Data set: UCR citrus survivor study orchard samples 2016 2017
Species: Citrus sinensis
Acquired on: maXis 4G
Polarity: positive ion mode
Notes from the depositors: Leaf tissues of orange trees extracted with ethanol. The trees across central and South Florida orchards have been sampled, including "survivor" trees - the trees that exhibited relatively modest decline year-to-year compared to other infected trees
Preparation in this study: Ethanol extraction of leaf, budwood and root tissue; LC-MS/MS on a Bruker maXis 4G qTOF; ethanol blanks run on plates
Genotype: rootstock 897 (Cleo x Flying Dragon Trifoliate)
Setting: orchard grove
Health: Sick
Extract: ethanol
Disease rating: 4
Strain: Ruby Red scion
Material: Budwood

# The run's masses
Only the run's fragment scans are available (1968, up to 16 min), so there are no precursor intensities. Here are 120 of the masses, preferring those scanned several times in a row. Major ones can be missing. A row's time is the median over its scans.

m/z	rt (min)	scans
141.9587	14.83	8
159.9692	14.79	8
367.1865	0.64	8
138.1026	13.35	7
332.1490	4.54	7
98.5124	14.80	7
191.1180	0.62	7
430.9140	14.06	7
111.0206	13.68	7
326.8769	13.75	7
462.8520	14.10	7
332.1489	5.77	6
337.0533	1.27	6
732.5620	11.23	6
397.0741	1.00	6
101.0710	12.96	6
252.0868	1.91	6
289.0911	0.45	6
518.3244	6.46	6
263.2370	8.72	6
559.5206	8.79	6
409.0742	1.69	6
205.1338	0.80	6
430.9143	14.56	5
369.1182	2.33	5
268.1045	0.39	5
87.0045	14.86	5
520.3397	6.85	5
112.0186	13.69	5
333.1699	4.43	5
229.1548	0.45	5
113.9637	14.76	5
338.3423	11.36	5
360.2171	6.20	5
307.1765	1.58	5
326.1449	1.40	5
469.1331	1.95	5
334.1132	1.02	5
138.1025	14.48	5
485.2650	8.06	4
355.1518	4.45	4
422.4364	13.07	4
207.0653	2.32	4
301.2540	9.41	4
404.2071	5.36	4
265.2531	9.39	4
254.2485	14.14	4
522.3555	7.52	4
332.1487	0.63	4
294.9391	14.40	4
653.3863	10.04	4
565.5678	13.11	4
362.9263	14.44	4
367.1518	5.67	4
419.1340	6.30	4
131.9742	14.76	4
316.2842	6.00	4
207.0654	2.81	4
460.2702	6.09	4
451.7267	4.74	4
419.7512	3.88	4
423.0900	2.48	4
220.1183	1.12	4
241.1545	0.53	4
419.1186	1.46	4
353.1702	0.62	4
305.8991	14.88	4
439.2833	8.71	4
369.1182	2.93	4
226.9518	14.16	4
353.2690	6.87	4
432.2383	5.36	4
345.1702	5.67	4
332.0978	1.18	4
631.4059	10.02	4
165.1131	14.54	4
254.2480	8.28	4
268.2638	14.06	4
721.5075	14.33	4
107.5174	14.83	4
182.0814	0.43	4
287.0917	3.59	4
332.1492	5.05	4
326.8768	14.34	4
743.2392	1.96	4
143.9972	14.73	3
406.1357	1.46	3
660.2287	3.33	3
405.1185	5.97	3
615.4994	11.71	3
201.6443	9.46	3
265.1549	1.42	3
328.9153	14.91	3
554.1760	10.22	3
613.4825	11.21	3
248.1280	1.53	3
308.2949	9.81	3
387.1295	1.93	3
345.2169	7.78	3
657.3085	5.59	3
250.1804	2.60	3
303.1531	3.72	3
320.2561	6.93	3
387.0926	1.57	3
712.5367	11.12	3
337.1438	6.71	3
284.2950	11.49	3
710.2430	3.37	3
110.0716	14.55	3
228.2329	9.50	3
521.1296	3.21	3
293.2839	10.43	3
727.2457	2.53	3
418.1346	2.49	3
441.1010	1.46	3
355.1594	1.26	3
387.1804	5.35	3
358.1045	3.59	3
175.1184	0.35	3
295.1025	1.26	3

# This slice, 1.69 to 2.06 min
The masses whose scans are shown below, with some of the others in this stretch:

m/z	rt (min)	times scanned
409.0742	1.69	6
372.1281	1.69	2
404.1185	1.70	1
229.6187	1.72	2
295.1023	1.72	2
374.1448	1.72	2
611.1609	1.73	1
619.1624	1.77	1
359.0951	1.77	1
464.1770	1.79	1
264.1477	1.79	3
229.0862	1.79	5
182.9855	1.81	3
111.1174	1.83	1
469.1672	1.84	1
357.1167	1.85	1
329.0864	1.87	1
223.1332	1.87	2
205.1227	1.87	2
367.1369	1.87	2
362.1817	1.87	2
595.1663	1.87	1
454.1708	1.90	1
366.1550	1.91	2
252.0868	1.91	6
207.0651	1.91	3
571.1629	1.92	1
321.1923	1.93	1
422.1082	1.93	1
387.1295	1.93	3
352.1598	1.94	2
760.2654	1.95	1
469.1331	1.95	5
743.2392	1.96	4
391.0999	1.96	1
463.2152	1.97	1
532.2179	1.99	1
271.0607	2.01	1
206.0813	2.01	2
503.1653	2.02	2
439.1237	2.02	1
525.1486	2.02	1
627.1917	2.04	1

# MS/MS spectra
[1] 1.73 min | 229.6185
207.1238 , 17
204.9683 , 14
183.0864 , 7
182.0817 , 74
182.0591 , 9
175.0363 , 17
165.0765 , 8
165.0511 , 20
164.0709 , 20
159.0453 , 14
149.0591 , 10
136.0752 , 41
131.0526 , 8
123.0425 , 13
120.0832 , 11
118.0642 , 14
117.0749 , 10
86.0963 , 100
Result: Unassigned.

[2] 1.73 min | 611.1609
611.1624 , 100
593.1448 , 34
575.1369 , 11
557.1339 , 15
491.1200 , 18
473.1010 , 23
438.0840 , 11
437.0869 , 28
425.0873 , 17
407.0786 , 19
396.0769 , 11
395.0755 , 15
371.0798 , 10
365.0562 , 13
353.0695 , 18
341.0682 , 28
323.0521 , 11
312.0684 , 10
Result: Ion formula C27H31O16+; adduct and structure open.

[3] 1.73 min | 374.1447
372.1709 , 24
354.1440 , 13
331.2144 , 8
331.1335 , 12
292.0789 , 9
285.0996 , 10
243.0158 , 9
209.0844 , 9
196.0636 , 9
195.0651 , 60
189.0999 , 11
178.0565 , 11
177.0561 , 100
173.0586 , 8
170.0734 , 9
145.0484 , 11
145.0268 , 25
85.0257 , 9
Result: Ion formula C16H24NO9+; adduct and structure open.

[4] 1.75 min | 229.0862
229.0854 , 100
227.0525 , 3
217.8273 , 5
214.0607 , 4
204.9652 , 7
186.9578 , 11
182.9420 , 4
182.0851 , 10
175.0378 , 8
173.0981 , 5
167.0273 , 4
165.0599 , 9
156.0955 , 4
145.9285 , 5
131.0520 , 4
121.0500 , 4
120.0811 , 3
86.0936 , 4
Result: Small ions: 120.0811 C8H10N+.

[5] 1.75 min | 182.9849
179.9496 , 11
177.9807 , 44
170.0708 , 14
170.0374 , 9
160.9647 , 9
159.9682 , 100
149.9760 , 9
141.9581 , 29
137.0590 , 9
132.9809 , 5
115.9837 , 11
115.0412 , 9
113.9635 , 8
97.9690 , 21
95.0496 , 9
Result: Likely inorganic or metal-containing ion. Confidence 0.80.

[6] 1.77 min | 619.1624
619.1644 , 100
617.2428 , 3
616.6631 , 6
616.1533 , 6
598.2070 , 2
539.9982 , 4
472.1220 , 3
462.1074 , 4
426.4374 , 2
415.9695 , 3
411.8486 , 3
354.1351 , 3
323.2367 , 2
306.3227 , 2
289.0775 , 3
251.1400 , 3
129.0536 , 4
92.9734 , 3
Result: Ion formula C27H32NaO15+; adduct and structure open. A better scan would help confirm this.

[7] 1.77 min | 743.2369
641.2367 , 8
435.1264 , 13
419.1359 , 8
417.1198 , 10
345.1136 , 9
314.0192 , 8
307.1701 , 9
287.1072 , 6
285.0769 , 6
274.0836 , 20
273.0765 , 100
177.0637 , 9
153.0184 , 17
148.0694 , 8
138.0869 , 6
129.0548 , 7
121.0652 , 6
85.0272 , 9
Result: Ion C33H43O19+, likely [M+H]+ of C33H42O19; structure open. Confidence 0.75.
Annotated peaks:
  121.0652 C8H9O+
  129.0548 C6H9O3+
  153.0184 C7H5O4+
  273.0765 C15H13O5+
  274.0836 C15H14O5+•
  285.0769 C16H13O5+
  287.1072 C20H15O2+
  307.1701 C21H23O2+
  345.1136 C22H17O4+
  417.1198 C21H21O9+
  419.1359 C21H23O9+

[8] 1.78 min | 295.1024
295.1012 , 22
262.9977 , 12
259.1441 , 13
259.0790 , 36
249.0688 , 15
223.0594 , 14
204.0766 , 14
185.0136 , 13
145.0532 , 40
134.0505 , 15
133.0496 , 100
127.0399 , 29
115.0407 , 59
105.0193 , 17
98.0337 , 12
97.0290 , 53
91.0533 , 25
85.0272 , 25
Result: Ion formula C11H19O9+; adduct and structure open.

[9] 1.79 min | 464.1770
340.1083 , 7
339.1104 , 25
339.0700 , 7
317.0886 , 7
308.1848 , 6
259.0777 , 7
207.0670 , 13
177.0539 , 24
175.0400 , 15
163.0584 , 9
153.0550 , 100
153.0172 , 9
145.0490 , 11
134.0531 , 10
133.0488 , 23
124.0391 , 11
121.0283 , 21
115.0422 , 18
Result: Ion C19H30NO12+, likely [M+NH4]+ of C19H26O12; structure open. Confidence 0.84.
Annotated peaks:
  121.0283 C7H5O2+
  133.0488 C5H9O4+
  145.0490 C6H9O4+
  153.0550 C8H9O3+
  175.0400 C10H7O3+
  177.0539 C10H9O3+
  308.1848 C17H26NO4+

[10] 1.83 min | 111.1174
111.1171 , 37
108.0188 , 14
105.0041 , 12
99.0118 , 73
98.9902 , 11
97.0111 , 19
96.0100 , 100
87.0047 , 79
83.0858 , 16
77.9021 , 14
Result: Best ion formula, uncertain: C8H15+. The call may need more than this one scan. Some main peaks are unassigned, so the spectrum may be mixed.

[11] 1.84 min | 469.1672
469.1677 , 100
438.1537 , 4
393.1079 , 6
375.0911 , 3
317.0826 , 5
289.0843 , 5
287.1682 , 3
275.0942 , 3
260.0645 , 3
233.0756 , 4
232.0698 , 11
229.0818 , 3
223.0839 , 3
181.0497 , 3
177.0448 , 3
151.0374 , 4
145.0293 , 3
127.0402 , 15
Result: Best ion formula, uncertain: C20H30NaO11+. Another ion of the same compound would help confirm this.

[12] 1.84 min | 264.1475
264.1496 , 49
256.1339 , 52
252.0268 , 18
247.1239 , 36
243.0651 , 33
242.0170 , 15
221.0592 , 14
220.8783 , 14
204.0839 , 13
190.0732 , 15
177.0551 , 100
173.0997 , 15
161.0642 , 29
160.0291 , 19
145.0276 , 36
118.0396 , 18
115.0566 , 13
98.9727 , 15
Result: Small ions: 118.0396 C6H4N3+.

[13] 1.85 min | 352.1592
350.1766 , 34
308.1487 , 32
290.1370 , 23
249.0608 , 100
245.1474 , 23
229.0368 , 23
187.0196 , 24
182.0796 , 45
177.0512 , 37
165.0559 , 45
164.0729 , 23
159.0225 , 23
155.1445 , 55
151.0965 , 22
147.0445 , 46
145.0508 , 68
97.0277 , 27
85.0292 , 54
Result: Ion formula C14H26NO9+; adduct and structure open. A better scan would help confirm this.

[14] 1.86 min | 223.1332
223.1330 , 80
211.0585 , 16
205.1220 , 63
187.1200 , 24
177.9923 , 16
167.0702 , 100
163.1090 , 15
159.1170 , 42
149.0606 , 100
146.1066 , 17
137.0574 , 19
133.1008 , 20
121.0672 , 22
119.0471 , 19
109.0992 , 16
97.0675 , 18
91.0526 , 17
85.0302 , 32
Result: Ion formula C13H19O3+; adduct and structure open.

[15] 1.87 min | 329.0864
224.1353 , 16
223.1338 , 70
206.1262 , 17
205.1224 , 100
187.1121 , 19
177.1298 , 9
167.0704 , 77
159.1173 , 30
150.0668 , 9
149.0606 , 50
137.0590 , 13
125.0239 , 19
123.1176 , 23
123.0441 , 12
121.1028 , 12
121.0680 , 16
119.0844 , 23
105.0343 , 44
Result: Best ion formula, uncertain: C14H17O9+. A better scan would help confirm this. Confidence 0.76.
Annotated peaks:
  105.0343 C7H5O+
  123.0441 C7H7O2+
  125.0239 C6H5O3+
  137.0590 C8H9O2+
  149.0606 C9H9O2+
  167.0704 C9H11O3+

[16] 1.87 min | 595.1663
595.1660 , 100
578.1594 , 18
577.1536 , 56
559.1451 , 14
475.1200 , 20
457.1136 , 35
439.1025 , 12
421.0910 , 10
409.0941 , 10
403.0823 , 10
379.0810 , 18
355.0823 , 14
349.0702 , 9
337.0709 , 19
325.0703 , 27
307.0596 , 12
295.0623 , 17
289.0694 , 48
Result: Ion formula C27H31O15+; adduct and structure open. Confidence 1.00.
Annotated peaks:
  307.0596 C18H11O5+
  325.0703 C18H13O6+
  337.0709 C19H13O6+
  355.0823 C19H15O7+
  457.1136 C23H21O10+
  559.1451 C27H27O13+ (2 H2O lost)
  577.1536 C27H29O14+ (H2O lost)
  595.1660 C27H31O15+ precursor

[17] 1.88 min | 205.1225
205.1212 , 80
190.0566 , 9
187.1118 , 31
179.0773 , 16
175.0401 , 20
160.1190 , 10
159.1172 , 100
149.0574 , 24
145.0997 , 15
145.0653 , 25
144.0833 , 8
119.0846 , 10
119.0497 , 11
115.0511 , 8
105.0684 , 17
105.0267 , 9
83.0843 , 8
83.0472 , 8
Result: Ion formula C13H17O2+; adduct and structure open. Confidence 1.00.
Annotated peaks:
  119.0497 C8H7O+ (C5H10O lost)
  145.0653 C10H9O+ (C3H8O lost)
  159.1172 C12H15+ (CH2O2 lost)
  187.1118 C13H15O+ (H2O lost)
  205.1212 C13H17O2+ precursor
Candidates for C13H16O2 [M+H]+, with the chance of each:
  0.14 1-butyl-1,4-dihydroisochromen-3-one, CCCCC1OC(=O)Cc2ccccc21
  0.05 4,5a,6,9,9a,9b-hexahydro-1H-dibenzofuran-4a-carbaldehyde, O=CC12CC=CCC1C1CC=CCC1O2
  0.81 none of these

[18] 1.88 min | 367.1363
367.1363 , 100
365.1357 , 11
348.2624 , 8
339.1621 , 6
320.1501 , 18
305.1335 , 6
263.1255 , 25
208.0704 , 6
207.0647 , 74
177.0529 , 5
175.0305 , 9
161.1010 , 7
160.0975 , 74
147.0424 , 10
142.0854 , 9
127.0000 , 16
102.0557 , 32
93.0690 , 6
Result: Best ion formula, uncertain: C16H24NaO8+.

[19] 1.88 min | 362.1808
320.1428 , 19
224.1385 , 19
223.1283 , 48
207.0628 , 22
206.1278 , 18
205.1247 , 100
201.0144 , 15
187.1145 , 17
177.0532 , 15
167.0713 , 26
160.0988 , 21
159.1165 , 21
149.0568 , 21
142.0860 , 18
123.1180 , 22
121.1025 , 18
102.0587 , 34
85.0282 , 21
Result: Best ion formula, uncertain: C16H28NO8+. Some main peaks are unassigned, so the spectrum may be mixed.

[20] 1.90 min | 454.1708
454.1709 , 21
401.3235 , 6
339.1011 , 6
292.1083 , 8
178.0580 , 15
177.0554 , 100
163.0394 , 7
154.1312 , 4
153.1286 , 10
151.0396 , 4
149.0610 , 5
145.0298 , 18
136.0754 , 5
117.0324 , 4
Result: Best ion formula, uncertain: C21H28NO10+. Confidence 0.84.
Annotated peaks:
  136.0754 C8H10NO+
  151.0396 C8H7O3+
  163.0394 C9H7O3+
  177.0554 C10H9O3+
  454.1709 C21H28NO10+ precursor

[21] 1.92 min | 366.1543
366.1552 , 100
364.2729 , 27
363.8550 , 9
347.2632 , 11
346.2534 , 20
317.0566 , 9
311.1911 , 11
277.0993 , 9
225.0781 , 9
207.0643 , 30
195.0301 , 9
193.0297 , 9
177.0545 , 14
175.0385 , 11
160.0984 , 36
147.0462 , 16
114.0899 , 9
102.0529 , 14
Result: Ion formula C18H24NO7+; adduct and structure open. A better scan would help confirm this.

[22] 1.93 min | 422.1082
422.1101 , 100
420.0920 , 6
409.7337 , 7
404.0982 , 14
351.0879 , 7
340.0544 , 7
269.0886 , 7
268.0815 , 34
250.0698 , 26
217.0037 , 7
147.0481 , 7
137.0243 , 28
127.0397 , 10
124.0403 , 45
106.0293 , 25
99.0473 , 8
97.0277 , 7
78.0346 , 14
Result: Best ion formula, uncertain: C19H20NO10+. Confidence 0.59.
Annotated peaks:
  78.0346 C5H4N+
  97.0277 C5H5O2+
  106.0293 C6H4NO+
  124.0403 C6H6NO2+
  127.0397 C6H7O3+
  137.0243 C7H5O3+
  268.0815 C12H14NO6+
  269.0886 C12H15NO6+•
  404.0982 C19H18NO9+ (H2O lost)
  422.1101 C19H20NO10+ precursor

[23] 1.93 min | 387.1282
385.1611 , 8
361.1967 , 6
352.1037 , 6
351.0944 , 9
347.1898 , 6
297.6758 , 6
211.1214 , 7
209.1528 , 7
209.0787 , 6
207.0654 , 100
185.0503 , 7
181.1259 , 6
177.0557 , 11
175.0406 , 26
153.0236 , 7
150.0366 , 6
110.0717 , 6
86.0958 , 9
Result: Tentatively Sinapoylhexoside, COc1cc(C=CC(=O)OC2OC(CO)C(O)C(O)C2O)cc(OC)c1O or a related isomer (C17H22O10, [M+H]+). Confidence 0.58.
Annotated peaks:
  177.0557 C10H9O3+
  207.0654 C11H11O4+

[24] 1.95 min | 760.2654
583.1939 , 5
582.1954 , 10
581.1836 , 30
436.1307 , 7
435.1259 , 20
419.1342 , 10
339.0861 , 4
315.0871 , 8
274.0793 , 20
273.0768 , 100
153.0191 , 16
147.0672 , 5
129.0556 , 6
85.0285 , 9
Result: Elutes with scan 7, and together they fit one molecule, C33H42O19, as [M+H]+ there and [M+NH4]+ here. So this ion is probably C33H46NO19+.
Annotated peaks:
  85.0285 C4H5O2+
  129.0556 C6H9O3+
  153.0191 C7H5O4+
  273.0768 C15H13O5+
  315.0871 C17H15O6+
  339.0861 C19H15O6+
  419.1342 C21H23O9+
Candidates for C33H42O19 [M+NH4]+, with the chance of each:
  0.16 CC1OC(OCC2OC(Oc3cc(O)c4c(c3)OC(c3ccc(OC5OC(CO)C(O)C(O)C5O)cc3)CC4=O)C(O)C(O)C2O)C(O)C(O)C1O
  0.11 CC1OC(OC2C(Oc3cc(O)c4c(c3)OC(c3ccc(O)cc3)CC4=O)OC(CO)C(O)C2O)C(O)C(O)C1OC1OC(CO)C(O)C(O)C1O
  0.09 CC1OC(OC2C(Oc3cc(O)c4c(c3)OC(c3ccc(OC5OC(CO)C(O)C(O)C5O)cc3)CC4=O)OC(CO)C(O)C2O)C(O)C(O)C1O
  0.64 none of these

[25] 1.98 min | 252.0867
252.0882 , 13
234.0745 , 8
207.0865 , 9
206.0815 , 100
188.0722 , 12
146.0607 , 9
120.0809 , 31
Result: Ion C12H14NO5+, likely [M+H]+ of C12H13NO5; structure open. A better scan would help confirm this. Confidence 0.88.
Annotated peaks:
  120.0809 C8H10N+
  146.0607 C9H8NO+
  206.0815 C11H12NO3+ (CH2O2 lost)
  252.0882 C12H14NO5+ precursor
Candidates for C12H13NO5 [M+H]+, with the chance of each:
  0.31 n-carboxyacetyl-d-phenylalanine, O=C(O)CC(=O)NC(Cc1ccccc1)C(=O)O
  0.06 2-[(2-methoxy-2-oxoacetyl)amino]-3-phenylpropanoic acid, COC(=O)C(=O)NC(Cc1ccccc1)C(=O)O (in silico)
  0.03 O=C(CO)C(=O)NC(Cc1ccccc1)C(=O)O (in silico)
  0.60 none of these

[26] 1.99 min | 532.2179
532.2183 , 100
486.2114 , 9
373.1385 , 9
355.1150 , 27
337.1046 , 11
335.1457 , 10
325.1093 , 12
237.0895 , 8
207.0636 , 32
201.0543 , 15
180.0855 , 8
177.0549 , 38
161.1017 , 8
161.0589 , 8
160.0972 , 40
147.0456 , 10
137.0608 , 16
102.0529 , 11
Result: Mass differences fit CH2O2 to 486.2114. Small ions: 160.0972 C7H14NO3+.

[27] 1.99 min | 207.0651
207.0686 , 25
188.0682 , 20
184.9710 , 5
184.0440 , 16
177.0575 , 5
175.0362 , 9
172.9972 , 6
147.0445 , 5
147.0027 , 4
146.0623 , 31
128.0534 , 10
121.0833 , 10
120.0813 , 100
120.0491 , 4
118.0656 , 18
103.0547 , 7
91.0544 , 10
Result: Small ions: 103.0547 C8H7+, 91.0544 C7H7+.

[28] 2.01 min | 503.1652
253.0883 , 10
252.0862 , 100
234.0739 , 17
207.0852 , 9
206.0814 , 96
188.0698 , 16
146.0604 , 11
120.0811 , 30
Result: Best ion formula, uncertain: C24H27N2O10+. Another ion of the same compound would help confirm this. Confidence 0.56.
Annotated peaks:
  120.0811 C8H10N+
  146.0604 C9H8NO+
  188.0698 C11H10NO2+
  206.0814 C11H12NO3+
  252.0862 C12H14NO5+

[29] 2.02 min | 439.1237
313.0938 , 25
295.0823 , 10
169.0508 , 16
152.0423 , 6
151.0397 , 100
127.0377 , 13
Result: Ion C20H23O11+, likely [M+H]+ of C20H22O11; structure open. A better scan would help confirm this. Confidence 0.79.
Annotated peaks:
  151.0397 C8H7O3+
  295.0823 C14H15O7+
Candidates for C20H22O11 [M+H]+, with the chance of each:
  0.27 COc1cc(C(=O)OCC2OC(Oc3cc(O)cc(O)c3)C(O)C(O)C2O)ccc1O
  0.03 COc1cc(C(=O)OCC2OC(Oc3ccc(O)cc3O)C(O)C(O)C2O)ccc1O (in silico)
  0.70 none of these

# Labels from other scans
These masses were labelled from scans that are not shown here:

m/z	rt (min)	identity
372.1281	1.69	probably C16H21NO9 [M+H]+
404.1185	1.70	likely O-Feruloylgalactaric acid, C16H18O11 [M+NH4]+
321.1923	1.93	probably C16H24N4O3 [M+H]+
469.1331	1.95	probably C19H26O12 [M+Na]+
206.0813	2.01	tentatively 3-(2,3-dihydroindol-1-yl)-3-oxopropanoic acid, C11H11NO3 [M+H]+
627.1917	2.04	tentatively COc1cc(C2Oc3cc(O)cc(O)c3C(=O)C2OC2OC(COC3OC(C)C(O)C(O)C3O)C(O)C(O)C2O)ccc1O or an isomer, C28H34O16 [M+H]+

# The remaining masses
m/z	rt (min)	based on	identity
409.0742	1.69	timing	probably [M+Na]+ of the molecule that gives 404.1185 (likely O-Feruloylgalactaric acid)
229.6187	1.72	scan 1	unknown
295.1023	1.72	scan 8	probably C11H19O9+
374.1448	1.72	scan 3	probably C16H24NO9+
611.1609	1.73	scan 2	probably C27H31O16+
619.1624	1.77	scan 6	probably C27H32NaO15+
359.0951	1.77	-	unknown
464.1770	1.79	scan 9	probably C19H26O12 [M+NH4]+
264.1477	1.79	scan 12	unknown
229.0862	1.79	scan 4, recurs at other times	unknown (perhaps background, or a peak's tail)
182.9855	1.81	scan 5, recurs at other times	probably an inorganic or metal-containing ion (perhaps background, or a peak's tail)
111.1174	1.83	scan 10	tentatively C8H15+ (the spectrum may be mixed)
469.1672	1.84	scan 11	tentatively C20H30NaO11+
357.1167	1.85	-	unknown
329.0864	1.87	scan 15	tentatively C14H17O9+
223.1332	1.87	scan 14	probably C13H19O3+
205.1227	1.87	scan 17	C13H17O2+
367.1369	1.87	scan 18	tentatively C16H24NaO8+
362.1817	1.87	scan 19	tentatively C16H28NO8+ (the spectrum may be mixed)
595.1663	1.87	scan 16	C27H31O15+
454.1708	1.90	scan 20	tentatively C21H28NO10+
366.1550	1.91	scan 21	probably C18H24NO7+
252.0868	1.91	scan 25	probably C12H13NO5 [M+H]+
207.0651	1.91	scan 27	unknown
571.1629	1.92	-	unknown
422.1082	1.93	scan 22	tentatively C19H20NO10+
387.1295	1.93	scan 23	tentatively Sinapoylhexoside or an isomer, C17H22O10 [M+H]+
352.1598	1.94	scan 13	probably C14H26NO9+
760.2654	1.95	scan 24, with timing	probably [M+NH4]+ of the molecule that gives 743.2392 (C33H42O19)
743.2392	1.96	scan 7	probably C33H42O19 [M+H]+
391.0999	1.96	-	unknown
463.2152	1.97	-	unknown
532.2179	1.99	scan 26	unknown
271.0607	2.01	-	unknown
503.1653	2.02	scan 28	tentatively C24H27N2O10+
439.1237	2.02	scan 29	probably C20H22O11 [M+H]+
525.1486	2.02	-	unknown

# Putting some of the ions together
- At 1.70 min, 2 masses probably come from one molecule, likely O-Feruloylgalactaric acid (C16H18O11): 404.1185 [M+NH4]+ and 409.0742 [M+Na]+.
- At 1.96 min, 2 masses probably come from one molecule, C33H42O19: 743.2392 [M+H]+ and 760.2654 [M+NH4]+.